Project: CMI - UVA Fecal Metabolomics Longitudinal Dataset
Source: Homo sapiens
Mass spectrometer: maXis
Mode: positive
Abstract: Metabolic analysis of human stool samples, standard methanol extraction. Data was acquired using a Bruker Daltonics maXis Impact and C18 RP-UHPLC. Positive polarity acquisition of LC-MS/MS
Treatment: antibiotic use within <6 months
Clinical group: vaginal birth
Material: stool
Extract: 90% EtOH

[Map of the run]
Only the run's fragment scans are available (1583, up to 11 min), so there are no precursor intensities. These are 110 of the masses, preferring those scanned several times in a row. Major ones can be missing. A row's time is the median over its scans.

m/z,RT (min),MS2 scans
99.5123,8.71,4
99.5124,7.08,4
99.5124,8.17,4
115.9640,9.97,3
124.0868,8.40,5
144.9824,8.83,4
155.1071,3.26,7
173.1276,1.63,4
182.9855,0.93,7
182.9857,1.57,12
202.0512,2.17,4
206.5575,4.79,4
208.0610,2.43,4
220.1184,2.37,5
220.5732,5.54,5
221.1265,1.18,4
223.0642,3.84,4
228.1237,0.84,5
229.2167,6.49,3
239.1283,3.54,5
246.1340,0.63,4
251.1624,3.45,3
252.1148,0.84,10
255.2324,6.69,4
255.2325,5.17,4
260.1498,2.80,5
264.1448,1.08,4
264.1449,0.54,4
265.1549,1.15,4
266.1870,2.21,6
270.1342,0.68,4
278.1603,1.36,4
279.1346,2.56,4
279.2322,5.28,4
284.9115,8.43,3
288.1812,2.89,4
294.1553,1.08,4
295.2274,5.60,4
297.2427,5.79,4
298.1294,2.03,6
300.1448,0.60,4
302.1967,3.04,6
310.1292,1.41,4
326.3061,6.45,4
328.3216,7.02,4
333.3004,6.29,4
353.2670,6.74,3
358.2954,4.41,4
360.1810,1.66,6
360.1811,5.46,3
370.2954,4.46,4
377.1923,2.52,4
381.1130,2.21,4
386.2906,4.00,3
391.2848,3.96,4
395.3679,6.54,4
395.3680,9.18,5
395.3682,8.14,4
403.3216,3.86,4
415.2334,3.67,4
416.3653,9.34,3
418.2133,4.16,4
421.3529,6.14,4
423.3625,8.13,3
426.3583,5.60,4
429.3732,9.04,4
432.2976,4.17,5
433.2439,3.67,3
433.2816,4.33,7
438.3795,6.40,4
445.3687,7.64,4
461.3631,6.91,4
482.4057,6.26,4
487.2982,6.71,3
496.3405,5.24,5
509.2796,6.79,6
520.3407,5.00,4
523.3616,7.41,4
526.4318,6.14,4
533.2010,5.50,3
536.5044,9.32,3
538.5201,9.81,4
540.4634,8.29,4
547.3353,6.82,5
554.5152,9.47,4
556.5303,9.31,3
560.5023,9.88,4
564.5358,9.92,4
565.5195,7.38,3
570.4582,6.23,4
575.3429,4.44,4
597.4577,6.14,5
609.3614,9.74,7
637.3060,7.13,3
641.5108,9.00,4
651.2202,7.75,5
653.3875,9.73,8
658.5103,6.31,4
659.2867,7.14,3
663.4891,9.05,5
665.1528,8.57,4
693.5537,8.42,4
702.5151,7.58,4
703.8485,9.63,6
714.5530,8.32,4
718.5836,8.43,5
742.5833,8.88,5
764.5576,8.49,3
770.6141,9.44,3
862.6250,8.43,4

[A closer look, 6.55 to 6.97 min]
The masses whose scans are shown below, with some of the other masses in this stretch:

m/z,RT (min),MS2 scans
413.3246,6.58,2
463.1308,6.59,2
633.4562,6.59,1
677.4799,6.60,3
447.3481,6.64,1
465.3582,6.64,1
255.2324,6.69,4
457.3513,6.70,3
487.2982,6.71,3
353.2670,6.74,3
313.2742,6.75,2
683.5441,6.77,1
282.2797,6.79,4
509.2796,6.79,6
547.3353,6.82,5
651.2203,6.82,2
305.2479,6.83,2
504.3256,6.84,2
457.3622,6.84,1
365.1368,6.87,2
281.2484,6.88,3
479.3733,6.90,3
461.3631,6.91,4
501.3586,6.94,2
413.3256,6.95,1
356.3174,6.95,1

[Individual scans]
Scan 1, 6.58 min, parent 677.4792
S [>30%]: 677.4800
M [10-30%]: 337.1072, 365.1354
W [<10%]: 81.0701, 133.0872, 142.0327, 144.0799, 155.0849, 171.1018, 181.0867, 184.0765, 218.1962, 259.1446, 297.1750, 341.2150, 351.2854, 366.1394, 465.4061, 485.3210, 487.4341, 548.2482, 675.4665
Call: By mass alone: 171.1018 C9H15O3+, 81.0701 C6H9+.

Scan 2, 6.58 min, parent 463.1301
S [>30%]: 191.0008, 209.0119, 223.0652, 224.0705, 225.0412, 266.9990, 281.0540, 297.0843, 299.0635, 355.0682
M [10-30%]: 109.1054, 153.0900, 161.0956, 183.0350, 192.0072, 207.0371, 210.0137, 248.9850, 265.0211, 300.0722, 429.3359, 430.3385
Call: Unassigned.

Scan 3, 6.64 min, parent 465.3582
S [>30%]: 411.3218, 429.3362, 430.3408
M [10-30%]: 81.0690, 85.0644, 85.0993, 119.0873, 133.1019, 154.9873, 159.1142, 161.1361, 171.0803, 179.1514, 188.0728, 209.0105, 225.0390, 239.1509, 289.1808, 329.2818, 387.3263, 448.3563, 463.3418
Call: Ion formula probably C28H49O5+.

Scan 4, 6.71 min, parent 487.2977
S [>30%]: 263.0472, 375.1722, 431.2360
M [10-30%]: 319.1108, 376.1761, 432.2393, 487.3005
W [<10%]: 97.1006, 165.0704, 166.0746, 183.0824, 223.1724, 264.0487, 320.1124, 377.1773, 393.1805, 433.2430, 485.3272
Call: Tentatively CC(C)(C)c1cc2c(c(C(C)(C)C)c1)OP(=O)(O)Oc1c(cc(C(C)(C)C)cc1C(C)(C)C)C2 (C29H43O4P, [M+H]+). (p = 0.55). Likely class: Organic phosphoric acids and derivatives.
Ranked candidates for C29H43O4P [M+H]+: CC(C)(C)c1cc2c(c(C(C)(C)C)c1)OP(=O)(O)Oc1c(cc(C(C)(C)C)cc1C(C)(C)C)C2: 0.55 | COP1(=O)Oc2c(cc(C(C)(C)C)cc2C(C)(C)C)-c2cc(C(C)(C)C)cc(C(C)(C)C)c2O1: 0.03 | CC(C)(C)c1cc(C(C)(C)C)c2cc1Cc1cc(c(C(C)(C)C)cc1C(C)(C)C)OP(=O)(O)O2: 0.03 | other: 0.39
Peak formulas, by exact mass: 165.0704: C13H9+ | 263.0472: C13H12O4P+ | 319.1108: C17H20O4P+ loss of C12H24 | 375.1722: C21H28O4P+ loss of C8H16 | 431.2360: C25H36O4P+ loss of C4H8 | 487.3005: C29H44O4P+ (precursor)

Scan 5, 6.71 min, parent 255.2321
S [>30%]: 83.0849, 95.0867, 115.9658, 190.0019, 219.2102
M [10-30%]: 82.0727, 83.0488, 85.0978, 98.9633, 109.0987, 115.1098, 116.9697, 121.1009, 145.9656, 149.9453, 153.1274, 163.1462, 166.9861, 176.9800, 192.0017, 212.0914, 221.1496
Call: Ion formula C16H31O2+; adduct and structure open. Some main peaks are unassigned, so the spectrum may be mixed.

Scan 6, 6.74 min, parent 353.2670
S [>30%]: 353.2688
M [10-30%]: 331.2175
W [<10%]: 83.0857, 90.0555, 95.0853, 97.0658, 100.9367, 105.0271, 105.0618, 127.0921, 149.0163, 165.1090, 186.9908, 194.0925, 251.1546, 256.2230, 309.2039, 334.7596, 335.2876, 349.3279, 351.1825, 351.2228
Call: By mass alone: 95.0853 C7H11+, 90.0555 C3H8NO2+, 83.0857 C6H11+.

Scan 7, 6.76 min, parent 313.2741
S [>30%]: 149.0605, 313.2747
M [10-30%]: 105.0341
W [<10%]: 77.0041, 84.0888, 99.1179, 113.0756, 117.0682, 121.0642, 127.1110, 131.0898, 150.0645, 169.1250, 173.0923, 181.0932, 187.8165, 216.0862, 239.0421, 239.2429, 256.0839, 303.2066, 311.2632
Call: Ion formula probably C19H37O3+.

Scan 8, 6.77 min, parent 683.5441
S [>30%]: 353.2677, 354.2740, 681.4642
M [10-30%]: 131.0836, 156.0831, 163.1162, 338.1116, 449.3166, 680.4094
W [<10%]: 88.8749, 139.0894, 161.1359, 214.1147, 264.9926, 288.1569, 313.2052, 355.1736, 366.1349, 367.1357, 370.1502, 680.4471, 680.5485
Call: Ion formula probably C38H76NaO8+. This scan alone may not settle the call.

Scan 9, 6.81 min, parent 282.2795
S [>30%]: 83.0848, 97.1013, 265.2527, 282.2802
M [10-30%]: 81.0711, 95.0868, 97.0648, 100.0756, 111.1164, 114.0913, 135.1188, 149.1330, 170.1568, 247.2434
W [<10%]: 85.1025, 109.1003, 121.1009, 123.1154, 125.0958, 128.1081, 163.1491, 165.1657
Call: Likely formula C18H35NO ([M+H]+, ion C18H36NO+). (p = 0.74). Likely class: Fatty Acyls.
Peak formulas, by exact mass: 83.0848: C6H11+ loss of C12H25NO | 97.0648: C6H9O+ loss of C12H27N | 97.1013: C7H13+ loss of C11H23NO | 100.0756: C5H10NO+ loss of C13H26 | 109.1003: C8H13+ loss of C10H23NO | 111.1164: C8H15+ loss of C10H21NO | 114.0913: C6H12NO+ loss of C12H24 | 121.1009: C9H13+ | 125.0958: C8H13O+ loss of C10H23N | 149.1330: C11H17+ | 265.2527: C18H33O+ loss of NH3 | 282.2802: C18H36NO+ (precursor)

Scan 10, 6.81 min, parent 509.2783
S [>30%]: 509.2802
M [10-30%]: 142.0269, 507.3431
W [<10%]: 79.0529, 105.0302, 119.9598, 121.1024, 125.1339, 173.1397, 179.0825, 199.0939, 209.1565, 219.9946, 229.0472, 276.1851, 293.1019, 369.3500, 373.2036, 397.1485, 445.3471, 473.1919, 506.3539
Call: Ion formula probably C29H43NaO4P+. Another ion of the same compound would help confirm this.

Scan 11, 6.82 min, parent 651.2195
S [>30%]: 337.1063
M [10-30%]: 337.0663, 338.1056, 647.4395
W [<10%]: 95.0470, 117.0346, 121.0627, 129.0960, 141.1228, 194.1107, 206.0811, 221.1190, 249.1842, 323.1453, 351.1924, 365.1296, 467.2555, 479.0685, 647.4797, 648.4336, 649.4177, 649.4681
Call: Ion formula probably C36H36NaO10+. This scan alone may not settle the call. (p = 0.81).
Peak formulas, by exact mass: 95.0470: C4H8NaO+ | 117.0346: C8H5O+ | 121.0627: C6H10NaO+ | 351.1924: C21H28NaO3+

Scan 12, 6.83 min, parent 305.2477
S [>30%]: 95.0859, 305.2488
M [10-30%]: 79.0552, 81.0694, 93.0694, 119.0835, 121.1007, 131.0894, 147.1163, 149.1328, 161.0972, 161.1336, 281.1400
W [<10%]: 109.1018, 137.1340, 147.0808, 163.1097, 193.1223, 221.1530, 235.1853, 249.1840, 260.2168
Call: Ion formula C20H33O2+; adduct and structure open.

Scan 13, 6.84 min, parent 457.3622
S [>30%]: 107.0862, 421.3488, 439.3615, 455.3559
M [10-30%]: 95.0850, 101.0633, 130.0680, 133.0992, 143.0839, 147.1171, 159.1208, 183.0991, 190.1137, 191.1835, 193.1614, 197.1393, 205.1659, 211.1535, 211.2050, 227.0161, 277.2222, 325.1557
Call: By mass alone: 147.1171 C11H15+, 107.0862 C8H11+, 95.0850 C7H11+.

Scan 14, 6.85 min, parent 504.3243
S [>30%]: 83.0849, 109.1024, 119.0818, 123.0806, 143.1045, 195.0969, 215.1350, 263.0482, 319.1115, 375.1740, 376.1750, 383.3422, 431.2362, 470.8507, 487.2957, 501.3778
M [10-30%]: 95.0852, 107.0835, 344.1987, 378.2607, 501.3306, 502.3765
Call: Ion formula probably C29H47NO4P+.

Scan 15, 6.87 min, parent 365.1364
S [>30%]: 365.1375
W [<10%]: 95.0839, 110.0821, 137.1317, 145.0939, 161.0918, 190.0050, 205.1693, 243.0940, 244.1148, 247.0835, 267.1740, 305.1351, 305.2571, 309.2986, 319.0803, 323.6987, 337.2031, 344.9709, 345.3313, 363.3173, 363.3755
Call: Ion formula C20H22NaO5+; adduct and structure open. Another ion of the same compound would help confirm this.

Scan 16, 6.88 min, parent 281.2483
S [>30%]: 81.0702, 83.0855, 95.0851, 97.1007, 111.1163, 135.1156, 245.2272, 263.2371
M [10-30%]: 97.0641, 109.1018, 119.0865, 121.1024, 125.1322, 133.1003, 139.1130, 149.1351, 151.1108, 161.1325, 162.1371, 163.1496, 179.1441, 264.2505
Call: Likely formula C18H32O2 ([M+H]+, ion C18H33O2+). (p = 0.81). Likely class: Fatty Acyls.
Peak formulas, by exact mass: 81.0702: C6H9+ | 83.0855: C6H11+ loss of C12H22O2 | 95.0851: C7H11+ loss of C11H22O2 | 97.0641: C6H9O+ loss of C12H24O | 97.1007: C7H13+ loss of C11H20O2 | 109.1018: C8H13+ loss of C10H20O2 | 111.1163: C8H15+ loss of C10H18O2 | 119.0865: C9H11+ | 125.1322: C9H17+ loss of C9H16O2 | 133.1003: C10H13+ | 179.1441: C12H19O+ loss of C6H14O | 245.2272: C18H29+ loss of 2 H2O | 263.2371: C18H31O+ loss of H2O

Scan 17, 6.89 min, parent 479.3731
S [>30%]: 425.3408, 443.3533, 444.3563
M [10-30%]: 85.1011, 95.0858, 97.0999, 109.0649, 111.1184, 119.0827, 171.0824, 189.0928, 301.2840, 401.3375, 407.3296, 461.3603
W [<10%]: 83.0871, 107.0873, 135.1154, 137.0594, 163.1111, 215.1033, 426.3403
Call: Ion formula C29H51O5+; adduct and structure open. This scan alone may not settle the call. (p = 0.94).
Peak formulas, by exact mass: 85.1011: C6H13+ | 95.0858: C7H11+ | 109.0649: C7H9O+ | 137.0594: C8H9O2+ | 163.1111: C11H15O+ | 407.3296: C29H43O+ | 425.3408: C29H45O2+ loss of 3 H2O | 443.3533: C29H47O3+ loss of 2 H2O

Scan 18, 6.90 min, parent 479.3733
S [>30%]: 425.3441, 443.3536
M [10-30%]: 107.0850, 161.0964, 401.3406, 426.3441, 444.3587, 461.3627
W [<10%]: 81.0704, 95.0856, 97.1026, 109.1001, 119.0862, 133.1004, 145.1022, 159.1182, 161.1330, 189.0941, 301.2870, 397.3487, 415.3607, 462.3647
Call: Likely formula C29H50O5 ([M+H]+, ion C29H51O5+). (p = 0.91). Likely class: Steroids and steroid derivatives.
Peak formulas, by exact mass: 81.0704: C6H9+ | 95.0856: C7H11+ | 107.0850: C8H11+ | 119.0862: C9H11+ | 133.1004: C10H13+ | 145.1022: C11H13+ | 161.0964: C11H13O+ | 161.1330: C12H17+ | 401.3406: C27H45O2+ loss of C2H6O3 | 443.3536: C29H47O3+ loss of 2 H2O | 461.3627: C29H49O4+ loss of H2O

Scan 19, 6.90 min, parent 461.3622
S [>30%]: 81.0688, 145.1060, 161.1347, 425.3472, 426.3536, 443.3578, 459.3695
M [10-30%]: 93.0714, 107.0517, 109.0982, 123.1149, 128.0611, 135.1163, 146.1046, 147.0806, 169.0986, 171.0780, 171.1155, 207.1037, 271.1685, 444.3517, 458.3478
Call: Elutes with scan 18, and the two masses fit one molecule, C29H50O5, as [M+H]+ there and [M+H-H2O]+ here. So this ion is probably C29H49O4+.

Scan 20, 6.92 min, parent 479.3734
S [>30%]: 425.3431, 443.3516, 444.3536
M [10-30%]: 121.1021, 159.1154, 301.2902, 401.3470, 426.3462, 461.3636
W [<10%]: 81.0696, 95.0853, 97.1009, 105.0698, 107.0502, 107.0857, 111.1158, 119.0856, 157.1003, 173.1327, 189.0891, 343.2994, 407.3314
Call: Likely formula C29H50O5 ([M+H]+, ion C29H51O5+). (p = 0.91). Likely class: Steroids and steroid derivatives.
Peak formulas, by exact mass: 81.0696: C6H9+ | 95.0853: C7H11+ | 97.1009: C7H13+ | 105.0698: C8H9+ | 107.0502: C7H7O+ | 107.0857: C8H11+ | 119.0856: C9H11+ | 121.1021: C9H13+ | 173.1327: C13H17+ | 301.2902: C22H37+ loss of C7H14O5 | 343.2994: C24H39O+ loss of C5H12O4 | 407.3314: C29H43O+ | 425.3431: C29H45O2+ loss of 3 H2O | 443.3516: C29H47O3+ loss of 2 H2O | 461.3636: C29H49O4+ loss of H2O

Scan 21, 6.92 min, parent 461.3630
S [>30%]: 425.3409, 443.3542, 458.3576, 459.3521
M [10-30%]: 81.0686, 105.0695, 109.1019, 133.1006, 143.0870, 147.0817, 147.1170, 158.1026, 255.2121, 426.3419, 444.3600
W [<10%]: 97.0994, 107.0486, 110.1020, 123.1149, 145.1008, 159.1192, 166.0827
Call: Comes out with scan 18, and the two masses fit one molecule, C29H50O5, as [M+H]+ there and [M+H-H2O]+ here. That would make the ion C29H49O4+.
Peak formulas, by exact mass: 105.0695: C8H9+ | 107.0486: C7H7O+ | 109.1019: C8H13+ | 133.1006: C10H13+ | 145.1008: C11H13+ | 147.1170: C11H15+ | 425.3409: C29H45O2+ loss of 2 H2O | 443.3542: C29H47O3+ loss of H2O

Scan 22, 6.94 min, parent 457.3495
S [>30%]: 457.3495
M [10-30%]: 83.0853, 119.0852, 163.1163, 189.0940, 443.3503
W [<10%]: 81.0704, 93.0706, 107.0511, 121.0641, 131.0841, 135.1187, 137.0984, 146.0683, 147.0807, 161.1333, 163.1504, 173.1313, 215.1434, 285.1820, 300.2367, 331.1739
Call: By mass alone: 161.1333 C12H17+, 119.0852 C9H11+, 93.0706 C7H9+, 83.0853 C6H11+, 81.0704 C6H9+.

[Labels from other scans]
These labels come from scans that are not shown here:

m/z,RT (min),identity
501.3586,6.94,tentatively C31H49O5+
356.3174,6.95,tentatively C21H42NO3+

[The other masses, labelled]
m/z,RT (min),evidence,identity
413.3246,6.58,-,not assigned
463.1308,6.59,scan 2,not assigned
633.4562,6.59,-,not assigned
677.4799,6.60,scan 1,not assigned
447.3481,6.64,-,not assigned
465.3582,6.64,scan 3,tentatively C28H49O5+
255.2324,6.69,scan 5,probably C16H31O2+ (the spectrum may be mixed)
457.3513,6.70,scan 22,not assigned
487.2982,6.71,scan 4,"tentatively CC(C)(C)c1cc2c(c(C(C)(C)C)c1)OP(=O)(O)Oc1c(cc(C(C)(C)C)cc1C(C)(C)C)C2, C29H43O4P [M+H]+, usually a lab contaminant"
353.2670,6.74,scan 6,not assigned
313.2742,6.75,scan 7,tentatively C19H37O3+
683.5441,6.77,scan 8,tentatively C38H76NaO8+
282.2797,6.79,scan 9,probably C18H35NO [M+H]+
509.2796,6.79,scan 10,tentatively C29H43NaO4P+
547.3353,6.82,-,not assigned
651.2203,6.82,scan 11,tentatively C36H36NaO10+
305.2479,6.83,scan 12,probably C20H33O2+
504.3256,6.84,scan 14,tentatively C29H47NO4P+
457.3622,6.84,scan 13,not assigned
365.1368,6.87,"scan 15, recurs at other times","probably C20H22NaO5+ (perhaps background, or a peak's tail)"
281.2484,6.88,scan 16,probably C18H32O2 [M+H]+
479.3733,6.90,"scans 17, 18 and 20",probably C29H50O5 [M+H]+
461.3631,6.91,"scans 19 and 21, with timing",probably [M+H-H2O]+ of the molecule that gives 479.3733 (C29H50O5)
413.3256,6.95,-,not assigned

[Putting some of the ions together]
- At 6.90 min, 2 masses probably come from one molecule, C29H50O5: 479.3733 [M+H]+ and 461.3631 [M+H-H2O]+.